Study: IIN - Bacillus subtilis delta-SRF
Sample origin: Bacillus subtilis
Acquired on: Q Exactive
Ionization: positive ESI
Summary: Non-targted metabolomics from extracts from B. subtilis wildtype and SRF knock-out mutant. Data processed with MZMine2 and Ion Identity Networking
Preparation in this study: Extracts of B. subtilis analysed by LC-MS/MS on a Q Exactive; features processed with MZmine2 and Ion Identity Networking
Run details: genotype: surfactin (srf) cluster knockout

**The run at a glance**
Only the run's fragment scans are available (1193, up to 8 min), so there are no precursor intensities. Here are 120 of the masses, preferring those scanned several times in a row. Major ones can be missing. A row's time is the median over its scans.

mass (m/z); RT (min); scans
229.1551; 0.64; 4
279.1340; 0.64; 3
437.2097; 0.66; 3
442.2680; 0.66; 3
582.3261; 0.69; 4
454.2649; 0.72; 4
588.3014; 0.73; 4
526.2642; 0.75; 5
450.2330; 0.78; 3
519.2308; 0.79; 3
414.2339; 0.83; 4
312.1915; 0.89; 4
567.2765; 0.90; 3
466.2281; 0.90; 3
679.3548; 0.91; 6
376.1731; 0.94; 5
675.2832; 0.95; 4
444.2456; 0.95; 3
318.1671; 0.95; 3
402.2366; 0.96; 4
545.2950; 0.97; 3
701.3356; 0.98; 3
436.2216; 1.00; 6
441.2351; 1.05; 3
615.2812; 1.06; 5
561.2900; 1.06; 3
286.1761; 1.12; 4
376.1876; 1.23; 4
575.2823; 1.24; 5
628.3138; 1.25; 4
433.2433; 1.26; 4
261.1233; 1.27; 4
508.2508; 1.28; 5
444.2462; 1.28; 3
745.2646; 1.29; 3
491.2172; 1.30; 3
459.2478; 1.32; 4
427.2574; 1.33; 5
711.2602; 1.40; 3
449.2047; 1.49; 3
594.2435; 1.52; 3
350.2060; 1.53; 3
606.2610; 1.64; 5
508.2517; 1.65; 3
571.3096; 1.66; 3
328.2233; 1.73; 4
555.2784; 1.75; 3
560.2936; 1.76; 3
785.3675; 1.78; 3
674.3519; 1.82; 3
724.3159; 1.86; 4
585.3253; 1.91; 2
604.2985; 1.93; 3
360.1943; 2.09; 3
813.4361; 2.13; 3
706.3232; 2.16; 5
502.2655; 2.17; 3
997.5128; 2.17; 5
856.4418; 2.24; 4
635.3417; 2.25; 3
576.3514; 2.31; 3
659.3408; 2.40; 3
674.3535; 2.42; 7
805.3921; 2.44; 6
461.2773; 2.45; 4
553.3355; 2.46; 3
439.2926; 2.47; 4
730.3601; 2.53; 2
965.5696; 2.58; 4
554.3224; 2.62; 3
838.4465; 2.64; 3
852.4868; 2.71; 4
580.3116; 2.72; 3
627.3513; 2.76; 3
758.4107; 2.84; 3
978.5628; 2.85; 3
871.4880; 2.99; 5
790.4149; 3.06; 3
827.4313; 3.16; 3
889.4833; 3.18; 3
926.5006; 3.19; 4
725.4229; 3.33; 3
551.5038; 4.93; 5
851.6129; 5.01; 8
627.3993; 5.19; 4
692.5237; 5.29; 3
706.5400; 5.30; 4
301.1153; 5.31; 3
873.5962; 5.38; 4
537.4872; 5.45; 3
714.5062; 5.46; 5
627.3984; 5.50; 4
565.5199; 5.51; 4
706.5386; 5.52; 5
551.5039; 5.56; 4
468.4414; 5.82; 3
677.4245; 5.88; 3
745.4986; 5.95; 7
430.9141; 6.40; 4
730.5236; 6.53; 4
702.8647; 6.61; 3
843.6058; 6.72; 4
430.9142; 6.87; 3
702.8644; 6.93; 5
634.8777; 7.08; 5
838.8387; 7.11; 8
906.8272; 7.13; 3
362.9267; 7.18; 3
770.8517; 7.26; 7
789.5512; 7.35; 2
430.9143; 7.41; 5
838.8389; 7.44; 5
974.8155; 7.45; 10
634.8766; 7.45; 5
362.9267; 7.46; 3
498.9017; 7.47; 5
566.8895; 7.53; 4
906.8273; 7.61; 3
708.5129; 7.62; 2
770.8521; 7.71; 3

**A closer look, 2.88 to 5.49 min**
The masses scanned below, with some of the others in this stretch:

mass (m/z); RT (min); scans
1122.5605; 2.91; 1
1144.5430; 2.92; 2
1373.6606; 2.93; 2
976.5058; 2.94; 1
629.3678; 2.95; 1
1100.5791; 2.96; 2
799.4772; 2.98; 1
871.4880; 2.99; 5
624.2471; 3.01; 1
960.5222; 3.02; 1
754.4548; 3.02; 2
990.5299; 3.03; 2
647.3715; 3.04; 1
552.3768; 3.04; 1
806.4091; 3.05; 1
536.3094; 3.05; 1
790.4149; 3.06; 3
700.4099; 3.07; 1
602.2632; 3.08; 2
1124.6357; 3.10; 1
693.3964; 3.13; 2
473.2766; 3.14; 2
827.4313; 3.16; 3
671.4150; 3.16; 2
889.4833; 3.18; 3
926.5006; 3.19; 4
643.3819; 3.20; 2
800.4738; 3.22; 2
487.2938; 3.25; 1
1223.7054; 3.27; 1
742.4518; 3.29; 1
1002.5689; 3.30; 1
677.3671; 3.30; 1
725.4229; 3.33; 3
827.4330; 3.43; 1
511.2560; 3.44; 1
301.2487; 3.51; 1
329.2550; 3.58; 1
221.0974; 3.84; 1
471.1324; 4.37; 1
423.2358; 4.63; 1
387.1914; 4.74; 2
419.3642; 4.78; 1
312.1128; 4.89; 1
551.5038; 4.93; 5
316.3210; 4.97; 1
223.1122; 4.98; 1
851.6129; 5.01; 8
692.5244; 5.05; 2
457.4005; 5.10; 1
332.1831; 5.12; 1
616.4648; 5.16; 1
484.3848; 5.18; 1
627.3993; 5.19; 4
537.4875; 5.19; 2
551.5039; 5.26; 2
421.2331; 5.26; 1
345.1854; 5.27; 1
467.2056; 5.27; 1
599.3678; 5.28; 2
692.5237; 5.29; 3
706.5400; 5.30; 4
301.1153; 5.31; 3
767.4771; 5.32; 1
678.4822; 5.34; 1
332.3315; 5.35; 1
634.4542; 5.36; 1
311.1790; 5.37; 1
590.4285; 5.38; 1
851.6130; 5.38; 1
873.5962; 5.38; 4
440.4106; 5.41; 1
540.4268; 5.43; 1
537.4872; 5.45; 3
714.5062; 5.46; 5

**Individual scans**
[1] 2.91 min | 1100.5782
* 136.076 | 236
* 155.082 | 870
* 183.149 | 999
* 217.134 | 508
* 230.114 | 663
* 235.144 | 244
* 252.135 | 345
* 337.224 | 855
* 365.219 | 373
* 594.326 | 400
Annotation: Tentatively CCC(C)C(NC(=O)C1CCCN1C(=O)CNC(=O)C1CCCN1C(=O)C(Cc1ccccc1)NC(=O)C1CCCN1C(=O)C(Cc1ccc(O)cc1)NC(=O)C(N)C(C)C)C(=O)N1CCCC1C(=O)NC(CC(N)=O)C(=O)O or a related isomer (C55H77N11O13, [M+H]+). Class: Carboxylic acids and derivatives.
Peak formulas, by exact mass:
- 136.076 C8H10NO+
- 155.082 C7H11N2O2+
- 183.149 C10H19N2O+
- 217.134 C13H17N2O+
- 230.114 C9H16N3O4+
- 235.144 C13H19N2O2+
- 252.135 C12H18N3O3+
Possible structures for C55H77N11O13 [M+H]+ (probability):
- CCC(C)C(NC(=O)C1CCCN1C(=O)CNC(=O)C1CCCN1C(=O)C(Cc1ccccc1)NC(=O)C1CCCN1C(=O)C(Cc1ccc(O)cc1)NC(=O)C(N)C(C)C)C(=O)N1CCCC1C(=O)NC(CC(N)=O)C(=O)O: 0.20
- not listed: 0.80

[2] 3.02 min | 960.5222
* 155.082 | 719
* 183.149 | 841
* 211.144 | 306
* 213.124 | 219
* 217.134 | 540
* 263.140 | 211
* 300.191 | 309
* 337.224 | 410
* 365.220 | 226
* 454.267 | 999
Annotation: Ion C49H70N9O11+, likely [M+H]+ of C49H69N9O11; structure open. Class: Carboxylic acids and derivatives.
Peak formulas, by exact mass:
- 155.082 C7H11N2O2+
- 183.149 C10H19N2O+
- 211.144 C11H19N2O2+
- 213.124 C10H17N2O3+
- 217.134 C13H17N2O+
- 263.140 C14H19N2O3+

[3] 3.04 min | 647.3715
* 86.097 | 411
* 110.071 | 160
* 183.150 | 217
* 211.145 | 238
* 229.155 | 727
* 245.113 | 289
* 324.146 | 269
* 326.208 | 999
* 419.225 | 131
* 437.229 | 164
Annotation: Fragments with one fitting formula: 110.071 C5H8N3+, 86.097 C5H12N+. No confident formula. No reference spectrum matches.

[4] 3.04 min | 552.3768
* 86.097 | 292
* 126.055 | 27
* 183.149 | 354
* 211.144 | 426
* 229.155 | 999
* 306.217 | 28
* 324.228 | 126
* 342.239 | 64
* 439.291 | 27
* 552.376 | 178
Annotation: Ion C28H50N5O6+, likely [M+H]+ of C28H49N5O6; structure open. Class: Carboxylic acids and derivatives.
Peak formulas, by exact mass:
- 86.097 C5H12N+
- 183.149 C10H19N2O+
- 211.144 C11H19N2O2+
- 229.155 C11H21N2O3+
- 324.228 C17H30N3O3+
- 342.239 C17H32N3O4+
- 552.376 C28H50N5O6+ (precursor)
Possible structures for C28H49N5O6 [M+H]+ (probability):
- CC(C)CC(N)C(=O)N1CCCC1C(=O)NC(CC(C)C)C(=O)N1CCCC1C(=O)NC(CC(C)C)C(=O)O: 0.33
- CCC(C)C(N)C(=O)N1CCCC1C(=O)NC(C(=O)N1CCCC1C(=O)NC(C(=O)O)C(C)CC)C(C)CC (in silico): 0.10
- not listed: 0.57

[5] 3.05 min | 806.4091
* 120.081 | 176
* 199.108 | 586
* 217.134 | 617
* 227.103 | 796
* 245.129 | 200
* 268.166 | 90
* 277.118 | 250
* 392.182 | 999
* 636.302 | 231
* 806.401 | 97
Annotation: Ion C41H56N7O10+, likely [M+H]+ of C41H55N7O10; structure open. Class: Carboxylic acids and derivatives.
Peak formulas, by exact mass:
- 120.081 C8H10N+
- 199.108 C9H15N2O3+
- 217.134 C13H17N2O+
- 227.103 C10H15N2O4+
- 245.129 C14H17N2O2+
- 268.166 C13H22N3O3+
- 277.118 C14H17N2O4+
- 806.401 C41H56N7O10+ (precursor)

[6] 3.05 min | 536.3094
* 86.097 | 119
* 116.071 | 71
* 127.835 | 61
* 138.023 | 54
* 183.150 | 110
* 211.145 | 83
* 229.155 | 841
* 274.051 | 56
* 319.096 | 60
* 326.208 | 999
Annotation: Ion formula probably C26H42N5O7+.
Peak formulas, by exact mass:
- 86.097 C5H12N+
- 116.071 C5H10NO2+
- 183.150 C10H19N2O+
- 211.145 C11H19N2O2+
- 229.155 C11H21N2O3+
- 326.208 C16H28N3O4+

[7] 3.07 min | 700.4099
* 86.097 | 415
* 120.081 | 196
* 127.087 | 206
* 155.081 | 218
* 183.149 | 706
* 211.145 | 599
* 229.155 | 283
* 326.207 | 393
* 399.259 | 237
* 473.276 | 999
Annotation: Fragments with one fitting formula: 127.087 C6H11N2O+, 120.081 C8H10N+, 86.097 C5H12N+. No confident formula. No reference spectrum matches.

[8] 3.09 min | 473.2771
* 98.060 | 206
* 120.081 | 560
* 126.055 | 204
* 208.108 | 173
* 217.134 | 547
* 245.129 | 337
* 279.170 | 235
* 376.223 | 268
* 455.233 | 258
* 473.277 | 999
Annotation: Ion C25H37N4O5+, likely [M+H]+ of C25H36N4O5; structure open. Class: Polypeptides.
Peak formulas, by exact mass:
- 98.060 C5H8NO+
- 120.081 C8H10N+
- 126.055 C6H8NO2+
- 208.108 C10H14N3O2+
- 217.134 C13H17N2O+
- 245.129 C14H17N2O2+
- 279.170 C15H23N2O3+
- 376.223 C20H30N3O4+ (C5H7NO lost)
- 473.277 C25H37N4O5+ (precursor)
Possible structures for C25H36N4O5 [M+H]+ (probability):
- CCC(C)C(NC(=O)C(Cc1ccccc1)NC(=O)C1CCCN1C(=O)C1CCCN1)C(=O)O (in silico): 0.06
- CC(C)CC(NC(=O)C(Cc1ccccc1)NC(=O)C1CCCN1C(=O)C1CCCN1)C(=O)O (in silico): 0.05
- not listed: 0.89

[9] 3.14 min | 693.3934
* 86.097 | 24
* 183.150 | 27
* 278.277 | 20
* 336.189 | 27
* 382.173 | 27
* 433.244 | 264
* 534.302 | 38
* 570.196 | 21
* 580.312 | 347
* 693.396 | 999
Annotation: Ion C35H54N6NaO7+, likely [M+Na]+ of C35H54N6O7; structure open. Class: Polypeptides.
Peak formulas, by exact mass:
- 86.097 C5H12N+
- 183.150 C10H19N2O+
- 534.302 C25H43N4NaO7+•
- 693.396 C35H54N6NaO7+ (precursor)
Possible structures for C35H54N6O7 [M+Na]+ (probability):
- CC(C)CC(NC(=O)C(Cc1ccccc1)NC(=O)C1CCCN1C(=O)C1CCCN1C(=O)C(NC(=O)C(N)C(C)C)C(C)C)C(=O)O: 0.45
- CCC(C)C(NC(=O)C(Cc1ccccc1)NC(=O)C1CCCN1C(=O)C1CCCN1C(=O)C(NC(=O)C(N)C(C)C)C(C)C)C(=O)O (in silico): 0.05
- not listed: 0.50

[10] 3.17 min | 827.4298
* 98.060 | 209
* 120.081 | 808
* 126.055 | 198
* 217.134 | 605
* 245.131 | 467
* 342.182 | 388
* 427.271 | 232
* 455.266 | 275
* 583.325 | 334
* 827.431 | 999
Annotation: Ion C40H59N8O11+, likely [M+H]+ of C40H58N8O11; structure open.
Peak formulas, by exact mass:
- 98.060 C5H8NO+
- 120.081 C8H10N+
- 126.055 C6H8NO2+
- 217.134 C13H17N2O+
- 342.182 C19H24N3O3+
- 827.431 C40H59N8O11+ (precursor)

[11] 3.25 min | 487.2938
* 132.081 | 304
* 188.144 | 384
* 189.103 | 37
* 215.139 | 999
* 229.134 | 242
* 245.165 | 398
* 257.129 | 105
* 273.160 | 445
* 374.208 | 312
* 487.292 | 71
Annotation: Ion C26H39N4O5+, likely [M+H]+ of C26H38N4O5; structure open.
Peak formulas, by exact mass:
- 132.081 C9H10N+
- 188.144 C13H18N+
- 215.139 C10H19N2O3+
- 229.134 C14H17N2O+
- 245.165 C15H21N2O+
- 257.129 C15H17N2O2+
- 273.160 C16H21N2O2+
- 374.208 C20H28N3O4+
- 487.292 C26H39N4O5+ (precursor)

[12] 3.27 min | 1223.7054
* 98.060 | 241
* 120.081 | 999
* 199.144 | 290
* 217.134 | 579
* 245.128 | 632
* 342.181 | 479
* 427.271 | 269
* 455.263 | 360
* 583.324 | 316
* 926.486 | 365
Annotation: Ion formula probably C60H95N12O15+.
Peak formulas, by exact mass:
- 98.060 C5H8NO+
- 120.081 C8H10N+
- 199.144 C10H19N2O2+
- 217.134 C13H17N2O+
- 245.128 C14H17N2O2+
- 342.181 C19H24N3O3+

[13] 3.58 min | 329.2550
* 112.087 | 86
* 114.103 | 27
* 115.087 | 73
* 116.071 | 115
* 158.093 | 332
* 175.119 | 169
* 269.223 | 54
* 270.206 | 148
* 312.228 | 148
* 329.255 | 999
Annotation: C10:0 N-Acyl Arginine, C16H32N4O3, [M+H]+, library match (level 2). SMILES CCCCCCCCCC(=O)NC(CCCN=C(N)N)C(=O)O A positional isomer or stereoisomer could give the same spectrum.
Peak formulas, by exact mass:
- 112.087 C5H10N3+
- 114.103 C5H12N3+
- 115.087 C5H11N2O+
- 116.071 C5H10NO2+
- 158.093 C6H12N3O2+ from *C(CCCN=C(N)N)C(=O)O
- 175.119 C6H15N4O2+ from *NC(CCCN=C(N)N)C(=O)O
- 269.223 C15H29N2O2+ (CH4N2O lost)
- 270.206 C15H28NO3+ from *CCCC(NC(=O)CCCCCCCCC)C(=O)O
- 312.228 C16H30N3O3+ (NH3 lost)
- 329.255 C16H33N4O3+ (precursor)

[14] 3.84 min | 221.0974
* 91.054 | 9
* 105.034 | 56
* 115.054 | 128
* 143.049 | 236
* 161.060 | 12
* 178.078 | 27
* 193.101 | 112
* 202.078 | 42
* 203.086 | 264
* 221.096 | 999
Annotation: The ion is C16H13O+.
Peak formulas, by exact mass:
- 105.034 C7H5O+
- 115.054 C9H7+
- 143.049 C10H7O+ (C6H6 lost)
- 178.078 C14H10+•
- 193.101 C15H13+ (CO lost)
- 202.078 C16H10+•
- 203.086 C16H11+ (H2O lost)
- 221.096 C16H13O+ (precursor)

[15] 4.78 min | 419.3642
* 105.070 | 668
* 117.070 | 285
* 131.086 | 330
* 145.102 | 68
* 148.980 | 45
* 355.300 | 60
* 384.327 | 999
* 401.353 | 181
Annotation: The ion is C26H47N2O2+.
Peak formulas, by exact mass:
- 105.070 C8H9+
- 117.070 C9H9+
- 131.086 C10H11+
- 145.102 C11H13+
- 355.300 C25H39O+
- 384.327 C26H42NO+ (H2O + NH3 lost)
- 401.353 C26H45N2O+ (H2O lost)

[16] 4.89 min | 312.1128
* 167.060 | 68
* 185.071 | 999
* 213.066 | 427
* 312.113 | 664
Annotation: Ion C20H14N3O+, likely [M+H]+ of C20H13N3O; structure open.
Peak formulas, by exact mass:
- 167.060 C11H7N2+
- 185.071 C11H9N2O+
- 312.113 C20H14N3O+ (precursor)
Possible structures for C20H13N3O [M+H]+ (probability):
- (1H-Indol-3-yl)(9H-pyrido[3,4-b]indol-1-yl)methanone, O=C(c1c[nH]c2ccccc12)c1nccc2c1[nH]c1ccccc12: 0.16
- Marinoquinoline F, O=C(c1c[nH]c2ccccc12)c1nc2ccccc2c2cc[nH]c12: 0.10
- not listed: 0.74

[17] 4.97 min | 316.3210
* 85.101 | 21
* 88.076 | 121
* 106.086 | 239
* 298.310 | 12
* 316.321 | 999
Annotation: The ion is C19H42NO2+.
Peak formulas, by exact mass:
- 85.101 C6H13+
- 298.310 C19H40NO+ (H2O lost)
- 316.321 C19H42NO2+ (precursor)

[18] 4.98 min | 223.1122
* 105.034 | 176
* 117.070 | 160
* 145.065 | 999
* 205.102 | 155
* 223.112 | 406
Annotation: Ion C16H15O+, likely [M+H]+ of C16H14O; structure open.
Peak formulas, by exact mass:
- 105.034 C7H5O+
- 117.070 C9H9+
- 145.065 C10H9O+ (C6H6 lost)
- 205.102 C16H13+ (H2O lost)
- 223.112 C16H15O+ (precursor)
Possible structures for C16H14O [M+H]+ (probability):
- 4-phenyl-3,4-dihydro-2H-naphthalen-1-one, O=C1CCC(c2ccccc2)c2ccccc21: 0.09
- Dypnone, CC(=CC(=O)c1ccccc1)c1ccccc1: 0.07
- not listed: 0.84

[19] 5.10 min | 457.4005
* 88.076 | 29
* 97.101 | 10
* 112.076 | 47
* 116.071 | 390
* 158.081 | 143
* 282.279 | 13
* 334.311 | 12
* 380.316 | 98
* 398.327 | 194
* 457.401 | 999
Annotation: The ion is C26H53N2O4+.
Peak formulas, by exact mass:
- 88.076 C4H10NO+
- 112.076 C6H10NO+
- 116.071 C5H10NO2+
- 158.081 C7H12NO3+
- 380.316 C23H42NO3+
- 398.327 C23H44NO4+ (C3H9N lost)
- 457.401 C26H53N2O4+ (precursor)

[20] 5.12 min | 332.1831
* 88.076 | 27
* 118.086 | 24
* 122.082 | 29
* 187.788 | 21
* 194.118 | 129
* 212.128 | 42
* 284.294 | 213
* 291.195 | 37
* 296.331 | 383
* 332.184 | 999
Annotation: Fragments with one fitting formula: 122.082 C4H12NO3+, 118.086 C5H12NO2+, 88.076 C4H10NO+. No confident formula. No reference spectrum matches.

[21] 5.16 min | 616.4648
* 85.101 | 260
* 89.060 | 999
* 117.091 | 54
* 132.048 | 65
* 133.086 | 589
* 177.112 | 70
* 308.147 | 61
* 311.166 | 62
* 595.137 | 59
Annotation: Tentatively CCCCCCCCCCOCCOCCOCCOCCOCCOCCOCCOCCOCCOCCO or a related isomer (C30H62O11, [M+NH4]+). Class: Organooxygen compounds.
Peak formulas, by exact mass:
- 85.101 C6H13+
- 89.060 C4H9O2+
- 117.091 C6H13O2+
- 133.086 C6H13O3+
- 177.112 C8H17O4+

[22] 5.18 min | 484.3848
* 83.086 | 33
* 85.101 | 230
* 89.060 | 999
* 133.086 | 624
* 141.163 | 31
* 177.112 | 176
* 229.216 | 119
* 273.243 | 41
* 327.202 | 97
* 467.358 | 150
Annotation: Tentatively CCCCCCCCCCOCCOCCOCCOCCOCCOCCOCCO or a related isomer (C24H50O8, [M+NH4]+). Class: Organooxygen compounds.
Peak formulas, by exact mass:
- 85.101 C6H13+
- 89.060 C4H9O2+
- 133.086 C6H13O3+
- 177.112 C8H17O4+
- 229.216 C14H29O2+
- 327.202 C14H31O8+
- 467.358 C24H51O8+ (NH3 lost)

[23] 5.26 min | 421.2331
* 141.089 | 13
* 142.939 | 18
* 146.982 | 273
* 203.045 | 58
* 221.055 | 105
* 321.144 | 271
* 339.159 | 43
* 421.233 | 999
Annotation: Ion C18H39NaO7P+, likely [M+Na]+ of C18H39O7P; structure open. Class: Organic phosphoric acids and derivatives.
Peak formulas, by exact mass:
- 141.089 C6H14NaO2+
- 146.982 C2H5NaO4P+
- 203.045 C6H13NaO4P+
- 221.055 C6H15NaO5P+
- 321.144 C12H27NaO6P+
- 421.233 C18H39NaO7P+ (precursor)
Possible structures for C18H39O7P [M+Na]+ (probability):
- Tri(butoxyethyl)phosphate, CCCCOCCOP(=O)(OCCOCCCC)OCCOCCCC: 0.17
- not listed: 0.83

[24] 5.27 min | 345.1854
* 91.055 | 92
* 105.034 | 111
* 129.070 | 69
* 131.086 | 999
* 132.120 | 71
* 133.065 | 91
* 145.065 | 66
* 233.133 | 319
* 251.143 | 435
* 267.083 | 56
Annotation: Ion formula probably C24H25O2+.
Peak formulas, by exact mass:
- 91.055 C7H7+
- 105.034 C7H5O+
- 129.070 C10H9+
- 131.086 C10H11+
- 133.065 C9H9O+
- 145.065 C10H9O+
- 233.133 C18H17+
- 251.143 C18H19O+ (C6H6O lost)

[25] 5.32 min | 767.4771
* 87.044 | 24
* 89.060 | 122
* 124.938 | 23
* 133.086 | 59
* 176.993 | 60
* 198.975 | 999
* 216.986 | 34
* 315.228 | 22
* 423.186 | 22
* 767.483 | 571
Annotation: Fragments with one fitting formula: 133.086 C6H13O3+, 89.060 C4H9O2+. No confident formula. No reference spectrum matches.

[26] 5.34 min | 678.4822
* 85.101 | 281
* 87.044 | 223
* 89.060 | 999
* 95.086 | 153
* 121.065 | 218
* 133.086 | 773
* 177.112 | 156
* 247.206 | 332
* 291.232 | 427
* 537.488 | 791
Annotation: Ion C35H68NO11+; neutral C35H64O11, RDBE 4; structure open.
Peak formulas, by exact mass:
- 85.101 C6H13+
- 87.044 C4H7O2+
- 89.060 C4H9O2+
- 95.086 C7H11+
- 121.065 C8H9O+
- 133.086 C6H13O3+
- 177.112 C8H17O4+
- 247.206 C17H27O+
- 291.232 C19H31O2+
- 537.488 C34H65O4+

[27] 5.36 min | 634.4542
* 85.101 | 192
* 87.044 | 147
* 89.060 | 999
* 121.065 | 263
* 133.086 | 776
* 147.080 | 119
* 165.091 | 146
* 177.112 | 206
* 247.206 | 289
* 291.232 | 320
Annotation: Formula C33H60O10, ion [M+NH4]+. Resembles Nonoxynol-9 (CCCCCCCCCc1ccc(OCCOCCOCCOCCOCCOCCOCCOCCOCCO)cc1) but not peak for peak; possibly an isomer. Belongs to Benzenoids > Phenol ethers.
Peak formulas, by exact mass:
- 85.101 C6H13+
- 87.044 C4H7O2+
- 89.060 C4H9O2+
- 121.065 C8H9O+
- 133.086 C6H13O3+
- 147.080 C10H11O+
- 165.091 C10H13O2+
- 177.112 C8H17O4+
- 247.206 C17H27O+
- 291.232 C19H31O2+

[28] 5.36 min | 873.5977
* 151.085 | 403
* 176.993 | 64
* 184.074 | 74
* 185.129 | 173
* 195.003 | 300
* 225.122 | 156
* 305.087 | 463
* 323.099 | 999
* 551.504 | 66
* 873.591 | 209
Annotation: Ion C44H87N2NaO11P+, likely [M+Na]+ of C44H87N2O11P; structure open. Class: Glycerophospholipids.
Peak formulas, by exact mass:
- 151.085 C6H12N2NaO+
- 176.993 C3H7NaO5P+
- 185.129 C9H17N2O2+
- 225.122 C9H18N2NaO3+
- 873.591 C44H87N2NaO11P+ (precursor)
Possible structures for C44H87N2O11P [M+Na]+ (probability):
- CCCCCCCCCCCCCCCC(=O)OCC(COP(=O)(O)OCC(O)COC(=O)C(N)CCCCN)OC(=O)CCCCCCCCCCCCCCC: 0.48
- CCC(C)CCCCCCCCCCCCC(=O)OCC(COP(=O)(O)OCC(O)COC(=O)C(N)CCCCN)OC(=O)CCCCCCCCCCC(C)CC: 0.18
- CCCCCCCCCCCCCCCCC(=O)OCC(COP(=O)(O)OCC(O)COC(=O)C(N)CCCCN)OC(=O)CCCCCCCCCCCCCC: 0.09
- not listed: 0.25

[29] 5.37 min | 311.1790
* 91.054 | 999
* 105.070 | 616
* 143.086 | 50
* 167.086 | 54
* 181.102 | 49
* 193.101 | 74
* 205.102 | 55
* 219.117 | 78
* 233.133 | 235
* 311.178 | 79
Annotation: Neutral losses: C6H6 to 233.133. Tentative formulas, best first: C24H23+ 0.68; C16H27N2O2S+ 0.31. If C24H23+: fragment formulas: 233.133 C18H17+, 219.117 C17H15+, 205.102 C16H13+, 193.101 C15H13+, 181.102 C14H13+, 167.086 C13H11+, 143.086 C11H11+, 105.070 C8H9+, 91.054 C7H7+. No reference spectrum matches.

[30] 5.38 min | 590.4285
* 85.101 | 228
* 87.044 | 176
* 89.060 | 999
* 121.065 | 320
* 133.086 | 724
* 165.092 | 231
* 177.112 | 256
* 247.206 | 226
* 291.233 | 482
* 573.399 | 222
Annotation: Tentatively CCCCCCCCCc1ccc(OCCOCCOCCOCCOCCOCCOCCOCCO)cc1 or a related isomer (C31H56O9, [M+NH4]+). Class: Phenol ethers.
Peak formulas, by exact mass:
- 85.101 C6H13+
- 87.044 C4H7O2+
- 121.065 C8H9O+
- 165.092 C10H13O2+
- 247.206 C17H27O+
- 291.233 C19H31O2+
- 573.399 C31H57O9+ (NH3 lost)
Possible structures for C31H56O9 [M+NH4]+ (probability):
- CCCCCCCCCc1ccc(OCCOCCOCCOCCOCCOCCOCCOCCO)cc1: 0.30
- CCCCCCC(C)(C)c1ccc(OCCOCCOCCOCCOCCOCCOCCOCCO)cc1: 0.20
- not listed: 0.50

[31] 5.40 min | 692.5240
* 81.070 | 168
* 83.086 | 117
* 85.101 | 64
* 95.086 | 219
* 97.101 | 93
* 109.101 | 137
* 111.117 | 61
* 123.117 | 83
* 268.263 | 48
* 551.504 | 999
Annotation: PE 32:0, C37H74NO8P, [M+H]+; phosphatidylethanolamine by its class-specific fragments. Sum composition; the individual chains are not resolved.
Peak formulas, by exact mass:
- 81.070 C6H9+
- 83.086 C6H11+
- 85.101 C6H13+
- 95.086 C7H11+
- 97.101 C7H13+
- 109.101 C8H13+
- 111.117 C8H15+
- 123.117 C9H15+
- 268.263 C17H34NO+
- 551.504 C35H67O4+

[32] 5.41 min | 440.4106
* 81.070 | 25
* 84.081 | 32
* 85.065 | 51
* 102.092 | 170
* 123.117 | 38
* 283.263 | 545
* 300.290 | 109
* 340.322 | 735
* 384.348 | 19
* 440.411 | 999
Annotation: Ion C27H54NO3+, likely [M+H]+ of C27H53NO3; structure open. Class: Fatty Acyls.
Peak formulas, by exact mass:
- 84.081 C5H10N+
- 85.065 C5H9O+
- 102.092 C5H12NO+
- 123.117 C9H15+
- 283.263 C18H35O2+
- 300.290 C18H38NO2+
- 340.322 C21H42NO2+
- 440.411 C27H54NO3+ (precursor)
Possible structures for C27H53NO3 [M+H]+ (probability):
- CCCCCCCCCCCCCCCC(=O)OCCN1C(C)(C)CC(O)CC1(C)C (in silico): 0.20
- not listed: 0.80

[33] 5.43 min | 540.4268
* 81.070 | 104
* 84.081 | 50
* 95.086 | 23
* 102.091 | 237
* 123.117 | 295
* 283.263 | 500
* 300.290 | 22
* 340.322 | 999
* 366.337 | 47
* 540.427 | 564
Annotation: The ion is C31H58NO6+. Class: Fatty Acyls.
Peak formulas, by exact mass:
- 81.070 C6H9+
- 84.081 C5H10N+
- 102.091 C5H12NO+
- 123.117 C9H15+
- 283.263 C18H35O2+
- 340.322 C21H42NO2+
- 366.337 C23H44NO2+
- 540.427 C31H58NO6+ (precursor)

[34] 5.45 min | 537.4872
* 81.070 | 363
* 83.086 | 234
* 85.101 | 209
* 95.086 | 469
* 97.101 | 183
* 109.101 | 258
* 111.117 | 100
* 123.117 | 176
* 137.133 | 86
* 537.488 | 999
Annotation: Tentative formulas, best first: C34H65O4+ 0.71. If C34H65O4+: fragments: 137.133 C10H17+, 123.117 C9H15+, 111.117 C8H15+, 109.101 C8H13+, 97.101 C7H13+, 95.086 C7H11+, 85.101 C6H13+, 83.086 C6H11+, 81.070 C6H9+. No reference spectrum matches.

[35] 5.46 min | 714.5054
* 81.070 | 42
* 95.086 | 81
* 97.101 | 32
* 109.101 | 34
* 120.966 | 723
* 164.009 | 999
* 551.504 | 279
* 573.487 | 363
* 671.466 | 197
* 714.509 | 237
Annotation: Ion C37H74NNaO8P+, likely [M+Na]+ of C37H74NO8P; structure open. Class: Glycerophospholipids.
Peak formulas, by exact mass:
- 81.070 C6H9+
- 95.086 C7H11+
- 164.009 C2H8NNaO4P+
- 573.487 C35H66NaO4+
- 671.466 C35H69NaO8P+ (C2H5N lost)
- 714.509 C37H74NNaO8P+ (precursor)

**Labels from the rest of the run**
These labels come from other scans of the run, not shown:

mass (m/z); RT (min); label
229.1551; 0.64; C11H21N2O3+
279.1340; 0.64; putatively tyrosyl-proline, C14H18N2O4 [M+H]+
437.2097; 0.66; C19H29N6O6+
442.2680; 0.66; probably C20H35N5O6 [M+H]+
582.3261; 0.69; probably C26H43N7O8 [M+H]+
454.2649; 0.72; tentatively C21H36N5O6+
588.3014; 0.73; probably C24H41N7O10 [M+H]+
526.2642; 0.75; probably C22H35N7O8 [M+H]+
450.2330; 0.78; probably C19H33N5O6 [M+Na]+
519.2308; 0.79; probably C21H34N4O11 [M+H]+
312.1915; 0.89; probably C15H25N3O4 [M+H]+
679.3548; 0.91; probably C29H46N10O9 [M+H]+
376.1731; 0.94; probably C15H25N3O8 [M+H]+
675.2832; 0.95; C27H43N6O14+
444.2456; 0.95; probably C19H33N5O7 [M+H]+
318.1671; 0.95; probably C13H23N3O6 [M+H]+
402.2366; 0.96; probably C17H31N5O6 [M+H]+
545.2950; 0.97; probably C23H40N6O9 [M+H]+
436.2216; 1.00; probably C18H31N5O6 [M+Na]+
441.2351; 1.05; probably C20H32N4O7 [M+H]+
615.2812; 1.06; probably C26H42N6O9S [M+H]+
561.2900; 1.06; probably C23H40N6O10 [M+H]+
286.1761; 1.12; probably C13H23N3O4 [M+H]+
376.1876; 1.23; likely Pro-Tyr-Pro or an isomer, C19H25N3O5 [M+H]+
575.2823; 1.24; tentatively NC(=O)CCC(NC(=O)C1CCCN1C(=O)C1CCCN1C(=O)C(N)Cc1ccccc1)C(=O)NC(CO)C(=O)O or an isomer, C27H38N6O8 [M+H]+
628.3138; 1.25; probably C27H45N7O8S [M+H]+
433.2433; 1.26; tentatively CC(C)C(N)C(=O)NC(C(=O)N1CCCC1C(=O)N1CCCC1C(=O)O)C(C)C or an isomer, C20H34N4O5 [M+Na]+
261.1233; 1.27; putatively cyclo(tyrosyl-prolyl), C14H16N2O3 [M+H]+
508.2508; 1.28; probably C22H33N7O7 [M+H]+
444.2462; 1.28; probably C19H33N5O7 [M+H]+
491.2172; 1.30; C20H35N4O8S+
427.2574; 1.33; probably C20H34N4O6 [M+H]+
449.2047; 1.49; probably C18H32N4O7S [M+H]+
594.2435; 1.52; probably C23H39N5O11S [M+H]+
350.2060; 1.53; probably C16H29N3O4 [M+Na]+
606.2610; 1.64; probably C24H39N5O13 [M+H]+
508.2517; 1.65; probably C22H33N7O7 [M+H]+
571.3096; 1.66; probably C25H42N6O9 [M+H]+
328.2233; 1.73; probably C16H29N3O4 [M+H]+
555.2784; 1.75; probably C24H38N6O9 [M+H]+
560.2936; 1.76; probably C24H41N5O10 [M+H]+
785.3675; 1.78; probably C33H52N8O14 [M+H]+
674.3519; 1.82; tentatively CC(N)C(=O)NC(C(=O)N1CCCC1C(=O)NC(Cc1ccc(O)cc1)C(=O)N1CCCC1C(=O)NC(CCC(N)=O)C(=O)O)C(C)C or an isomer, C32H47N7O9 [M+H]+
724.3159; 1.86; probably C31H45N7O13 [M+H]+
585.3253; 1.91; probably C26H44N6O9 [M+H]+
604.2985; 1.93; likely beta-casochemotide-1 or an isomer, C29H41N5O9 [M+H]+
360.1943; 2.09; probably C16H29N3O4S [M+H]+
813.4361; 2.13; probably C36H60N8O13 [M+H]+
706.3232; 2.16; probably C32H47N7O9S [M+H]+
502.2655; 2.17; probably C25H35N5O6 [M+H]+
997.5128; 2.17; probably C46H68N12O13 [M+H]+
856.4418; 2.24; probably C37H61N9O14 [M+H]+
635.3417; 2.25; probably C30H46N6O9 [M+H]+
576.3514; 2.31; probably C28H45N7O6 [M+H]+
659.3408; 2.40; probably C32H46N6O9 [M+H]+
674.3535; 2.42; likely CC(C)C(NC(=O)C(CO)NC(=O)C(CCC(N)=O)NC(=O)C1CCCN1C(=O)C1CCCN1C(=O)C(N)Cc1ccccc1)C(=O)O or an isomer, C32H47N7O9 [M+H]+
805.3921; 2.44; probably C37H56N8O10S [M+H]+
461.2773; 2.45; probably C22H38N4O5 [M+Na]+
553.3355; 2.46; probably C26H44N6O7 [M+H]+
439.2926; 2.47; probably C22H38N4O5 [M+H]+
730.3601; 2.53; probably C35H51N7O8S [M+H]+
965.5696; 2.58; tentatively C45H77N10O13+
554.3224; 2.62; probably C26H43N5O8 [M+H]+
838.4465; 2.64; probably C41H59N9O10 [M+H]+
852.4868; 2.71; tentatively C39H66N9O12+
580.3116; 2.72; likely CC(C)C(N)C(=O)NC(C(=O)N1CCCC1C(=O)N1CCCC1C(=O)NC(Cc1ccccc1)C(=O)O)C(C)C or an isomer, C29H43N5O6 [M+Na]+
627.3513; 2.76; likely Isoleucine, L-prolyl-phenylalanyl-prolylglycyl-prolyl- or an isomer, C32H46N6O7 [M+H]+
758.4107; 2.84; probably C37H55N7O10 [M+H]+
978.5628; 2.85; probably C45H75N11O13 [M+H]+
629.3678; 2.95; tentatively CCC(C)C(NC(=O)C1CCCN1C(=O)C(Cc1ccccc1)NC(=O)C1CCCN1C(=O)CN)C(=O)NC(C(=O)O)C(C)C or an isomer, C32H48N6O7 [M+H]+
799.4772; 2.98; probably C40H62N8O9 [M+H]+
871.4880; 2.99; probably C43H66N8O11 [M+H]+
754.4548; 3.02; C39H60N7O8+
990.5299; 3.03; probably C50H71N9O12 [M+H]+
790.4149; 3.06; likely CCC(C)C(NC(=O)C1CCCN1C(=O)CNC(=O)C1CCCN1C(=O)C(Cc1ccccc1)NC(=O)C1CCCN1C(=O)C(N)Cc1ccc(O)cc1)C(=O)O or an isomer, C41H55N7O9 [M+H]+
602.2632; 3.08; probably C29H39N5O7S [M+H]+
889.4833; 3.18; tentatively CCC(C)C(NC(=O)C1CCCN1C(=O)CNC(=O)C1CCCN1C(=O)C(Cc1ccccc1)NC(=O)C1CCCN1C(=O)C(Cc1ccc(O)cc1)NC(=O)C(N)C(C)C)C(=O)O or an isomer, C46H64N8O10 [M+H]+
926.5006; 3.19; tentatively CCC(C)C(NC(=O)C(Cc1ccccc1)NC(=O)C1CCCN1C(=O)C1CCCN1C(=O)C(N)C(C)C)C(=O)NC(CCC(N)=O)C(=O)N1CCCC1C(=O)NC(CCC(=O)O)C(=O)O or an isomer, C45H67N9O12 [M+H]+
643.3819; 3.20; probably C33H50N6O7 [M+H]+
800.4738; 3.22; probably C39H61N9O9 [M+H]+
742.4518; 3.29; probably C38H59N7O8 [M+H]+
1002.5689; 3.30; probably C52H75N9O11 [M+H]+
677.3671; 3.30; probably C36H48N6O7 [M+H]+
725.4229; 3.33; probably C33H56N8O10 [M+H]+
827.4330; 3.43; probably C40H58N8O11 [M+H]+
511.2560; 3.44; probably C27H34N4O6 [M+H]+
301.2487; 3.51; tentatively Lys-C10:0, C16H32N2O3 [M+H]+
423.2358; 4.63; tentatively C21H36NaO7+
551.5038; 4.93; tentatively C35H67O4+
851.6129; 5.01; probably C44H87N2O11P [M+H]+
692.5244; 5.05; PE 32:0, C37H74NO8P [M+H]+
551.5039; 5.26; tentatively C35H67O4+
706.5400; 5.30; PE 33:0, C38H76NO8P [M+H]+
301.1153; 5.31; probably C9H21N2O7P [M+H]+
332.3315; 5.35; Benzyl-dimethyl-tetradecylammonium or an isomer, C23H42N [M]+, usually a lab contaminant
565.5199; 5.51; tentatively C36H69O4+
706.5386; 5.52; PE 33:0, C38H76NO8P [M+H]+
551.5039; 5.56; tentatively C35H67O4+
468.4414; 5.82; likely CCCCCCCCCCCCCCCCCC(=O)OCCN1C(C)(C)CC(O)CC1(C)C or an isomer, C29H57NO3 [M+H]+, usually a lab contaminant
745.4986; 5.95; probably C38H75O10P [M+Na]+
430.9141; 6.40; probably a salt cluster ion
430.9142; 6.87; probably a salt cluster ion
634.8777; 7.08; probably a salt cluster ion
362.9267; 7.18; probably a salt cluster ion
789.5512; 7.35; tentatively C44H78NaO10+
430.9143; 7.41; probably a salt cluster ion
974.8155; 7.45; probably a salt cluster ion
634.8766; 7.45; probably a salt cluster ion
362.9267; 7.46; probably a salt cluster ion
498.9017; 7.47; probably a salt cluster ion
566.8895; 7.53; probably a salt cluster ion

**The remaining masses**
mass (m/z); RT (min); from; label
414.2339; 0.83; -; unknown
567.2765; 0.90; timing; probably [M+Na]+ of the molecule that gives 545.2950 (C23H40N6O9)
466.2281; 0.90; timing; probably [M+Na]+ of the molecule that gives 444.2456 (C19H33N5O7)
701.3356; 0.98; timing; probably [M+Na]+ of the molecule that gives 679.3548 (C29H46N10O9)
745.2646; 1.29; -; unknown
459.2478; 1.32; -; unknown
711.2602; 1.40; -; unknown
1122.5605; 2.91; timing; probably [M+Na]+ of the molecule that gives 1100.5791 (C55H77N11O13)
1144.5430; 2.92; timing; probably [M+2Na-H]+ of the molecule that gives 1100.5791 (C55H77N11O13)
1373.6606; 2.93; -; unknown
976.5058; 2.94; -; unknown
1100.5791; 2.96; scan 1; tentatively CCC(C)C(NC(=O)C1CCCN1C(=O)CNC(=O)C1CCCN1C(=O)C(Cc1ccccc1)NC(=O)C1CCCN1C(=O)C(Cc1ccc(O)cc1)NC(=O)C(N)C(C)C)C(=O)N1CCCC1C(=O)NC(CC(N)=O)C(=O)O or an isomer, C55H77N11O13 [M+H]+
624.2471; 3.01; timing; probably [M+Na]+ of the molecule that gives 602.2632 (C29H39N5O7S)
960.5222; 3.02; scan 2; probably C49H69N9O11 [M+H]+
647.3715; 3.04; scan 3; unknown
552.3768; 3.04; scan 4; probably C28H49N5O6 [M+H]+
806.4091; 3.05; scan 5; probably C41H55N7O10 [M+H]+
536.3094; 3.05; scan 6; tentatively C26H42N5O7+
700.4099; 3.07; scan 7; unknown
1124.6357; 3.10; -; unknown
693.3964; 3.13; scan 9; probably C35H54N6O7 [M+Na]+
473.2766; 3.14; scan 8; probably C25H36N4O5 [M+H]+
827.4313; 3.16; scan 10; probably C40H58N8O11 [M+H]+
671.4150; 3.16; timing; probably [M+H]+ of the molecule that gives 693.3964 (C35H54N6O7)
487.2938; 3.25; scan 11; probably C26H38N4O5 [M+H]+
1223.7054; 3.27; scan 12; tentatively C60H95N12O15+
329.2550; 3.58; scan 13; putatively C10:0 N-Acyl Arginine, C16H32N4O3 [M+H]+
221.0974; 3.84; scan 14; C16H13O+
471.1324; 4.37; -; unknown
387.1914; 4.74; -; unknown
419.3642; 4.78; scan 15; C26H47N2O2+
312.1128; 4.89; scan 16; probably C20H13N3O [M+H]+
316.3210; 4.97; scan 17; C19H42NO2+
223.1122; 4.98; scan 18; probably C16H14O [M+H]+
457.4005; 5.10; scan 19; C26H53N2O4+
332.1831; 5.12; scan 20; unknown
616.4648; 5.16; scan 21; tentatively CCCCCCCCCCOCCOCCOCCOCCOCCOCCOCCOCCOCCOCCO or an isomer, C30H62O11 [M+NH4]+, usually a lab contaminant
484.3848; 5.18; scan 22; tentatively CCCCCCCCCCOCCOCCOCCOCCOCCOCCOCCO or an isomer, C24H50O8 [M+NH4]+, usually a lab contaminant
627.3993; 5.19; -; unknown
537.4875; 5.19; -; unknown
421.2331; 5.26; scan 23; probably C18H39O7P [M+Na]+
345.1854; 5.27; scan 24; tentatively C24H25O2+
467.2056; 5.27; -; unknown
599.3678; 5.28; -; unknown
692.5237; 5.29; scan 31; PE 32:0, C37H74NO8P [M+H]+
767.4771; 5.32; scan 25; unknown
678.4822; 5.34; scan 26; C35H68NO11+
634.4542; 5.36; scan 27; tentatively Nonoxynol-9 or an isomer, C33H60O10 [M+NH4]+, usually a lab contaminant
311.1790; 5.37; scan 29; unknown
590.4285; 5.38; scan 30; tentatively CCCCCCCCCc1ccc(OCCOCCOCCOCCOCCOCCOCCOCCO)cc1 or an isomer, C31H56O9 [M+NH4]+, usually a lab contaminant
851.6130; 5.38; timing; probably [M+H]+ of the molecule that gives 873.5962 (C44H87N2O11P)
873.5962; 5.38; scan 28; probably C44H87N2O11P [M+Na]+
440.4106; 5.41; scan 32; probably C27H53NO3 [M+H]+
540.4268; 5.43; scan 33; C31H58NO6+
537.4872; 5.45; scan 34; unknown
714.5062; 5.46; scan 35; probably C37H74NO8P [M+Na]+
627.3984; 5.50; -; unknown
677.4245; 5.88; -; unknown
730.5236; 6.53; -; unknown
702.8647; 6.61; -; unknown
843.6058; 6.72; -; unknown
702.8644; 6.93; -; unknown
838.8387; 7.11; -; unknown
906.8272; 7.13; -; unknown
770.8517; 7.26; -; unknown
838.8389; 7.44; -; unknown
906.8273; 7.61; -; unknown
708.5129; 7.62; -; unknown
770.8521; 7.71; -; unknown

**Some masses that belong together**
- At 0.91 min, 2 masses probably come from one molecule, C29H46N10O9: 679.3548 [M+H]+ and 701.3356 [M+Na]+.
- At 0.95 min, 2 masses probably come from one molecule, C19H33N5O7: 444.2456 [M+H]+ and 466.2281 [M+Na]+.
- At 0.97 min, 2 masses probably come from one molecule, C23H40N6O9: 545.2950 [M+H]+ and 567.2765 [M+Na]+.
- At 2.96 min, 3 masses probably come from one molecule, tentatively CCC(C)C(NC(=O)C1CCCN1C(=O)CNC(=O)C1CCCN1C(=O)C(Cc1ccccc1)NC(=O)C1CCCN1C(=O)C(Cc1ccc(O)cc1)NC(=O)C(N)C(C)C)C(=O)N1CCCC1C(=O)NC(CC(N)=O)C(=O)O or an isomer (C55H77N11O13): 1100.5791 [M+H]+, 1122.5605 [M+Na]+ and 1144.5430 [M+2Na-H]+.
- At 3.08 min, 2 masses probably come from one molecule, C29H39N5O7S: 602.2632 [M+H]+ and 624.2471 [M+Na]+.
- At 3.13 min, 2 masses probably come from one molecule, C35H54N6O7: 693.3964 [M+Na]+ and 671.4150 [M+H]+.
- At 5.38 min, 2 masses probably come from one molecule, C44H87N2O11P: 873.5962 [M+Na]+ and 851.6130 [M+H]+.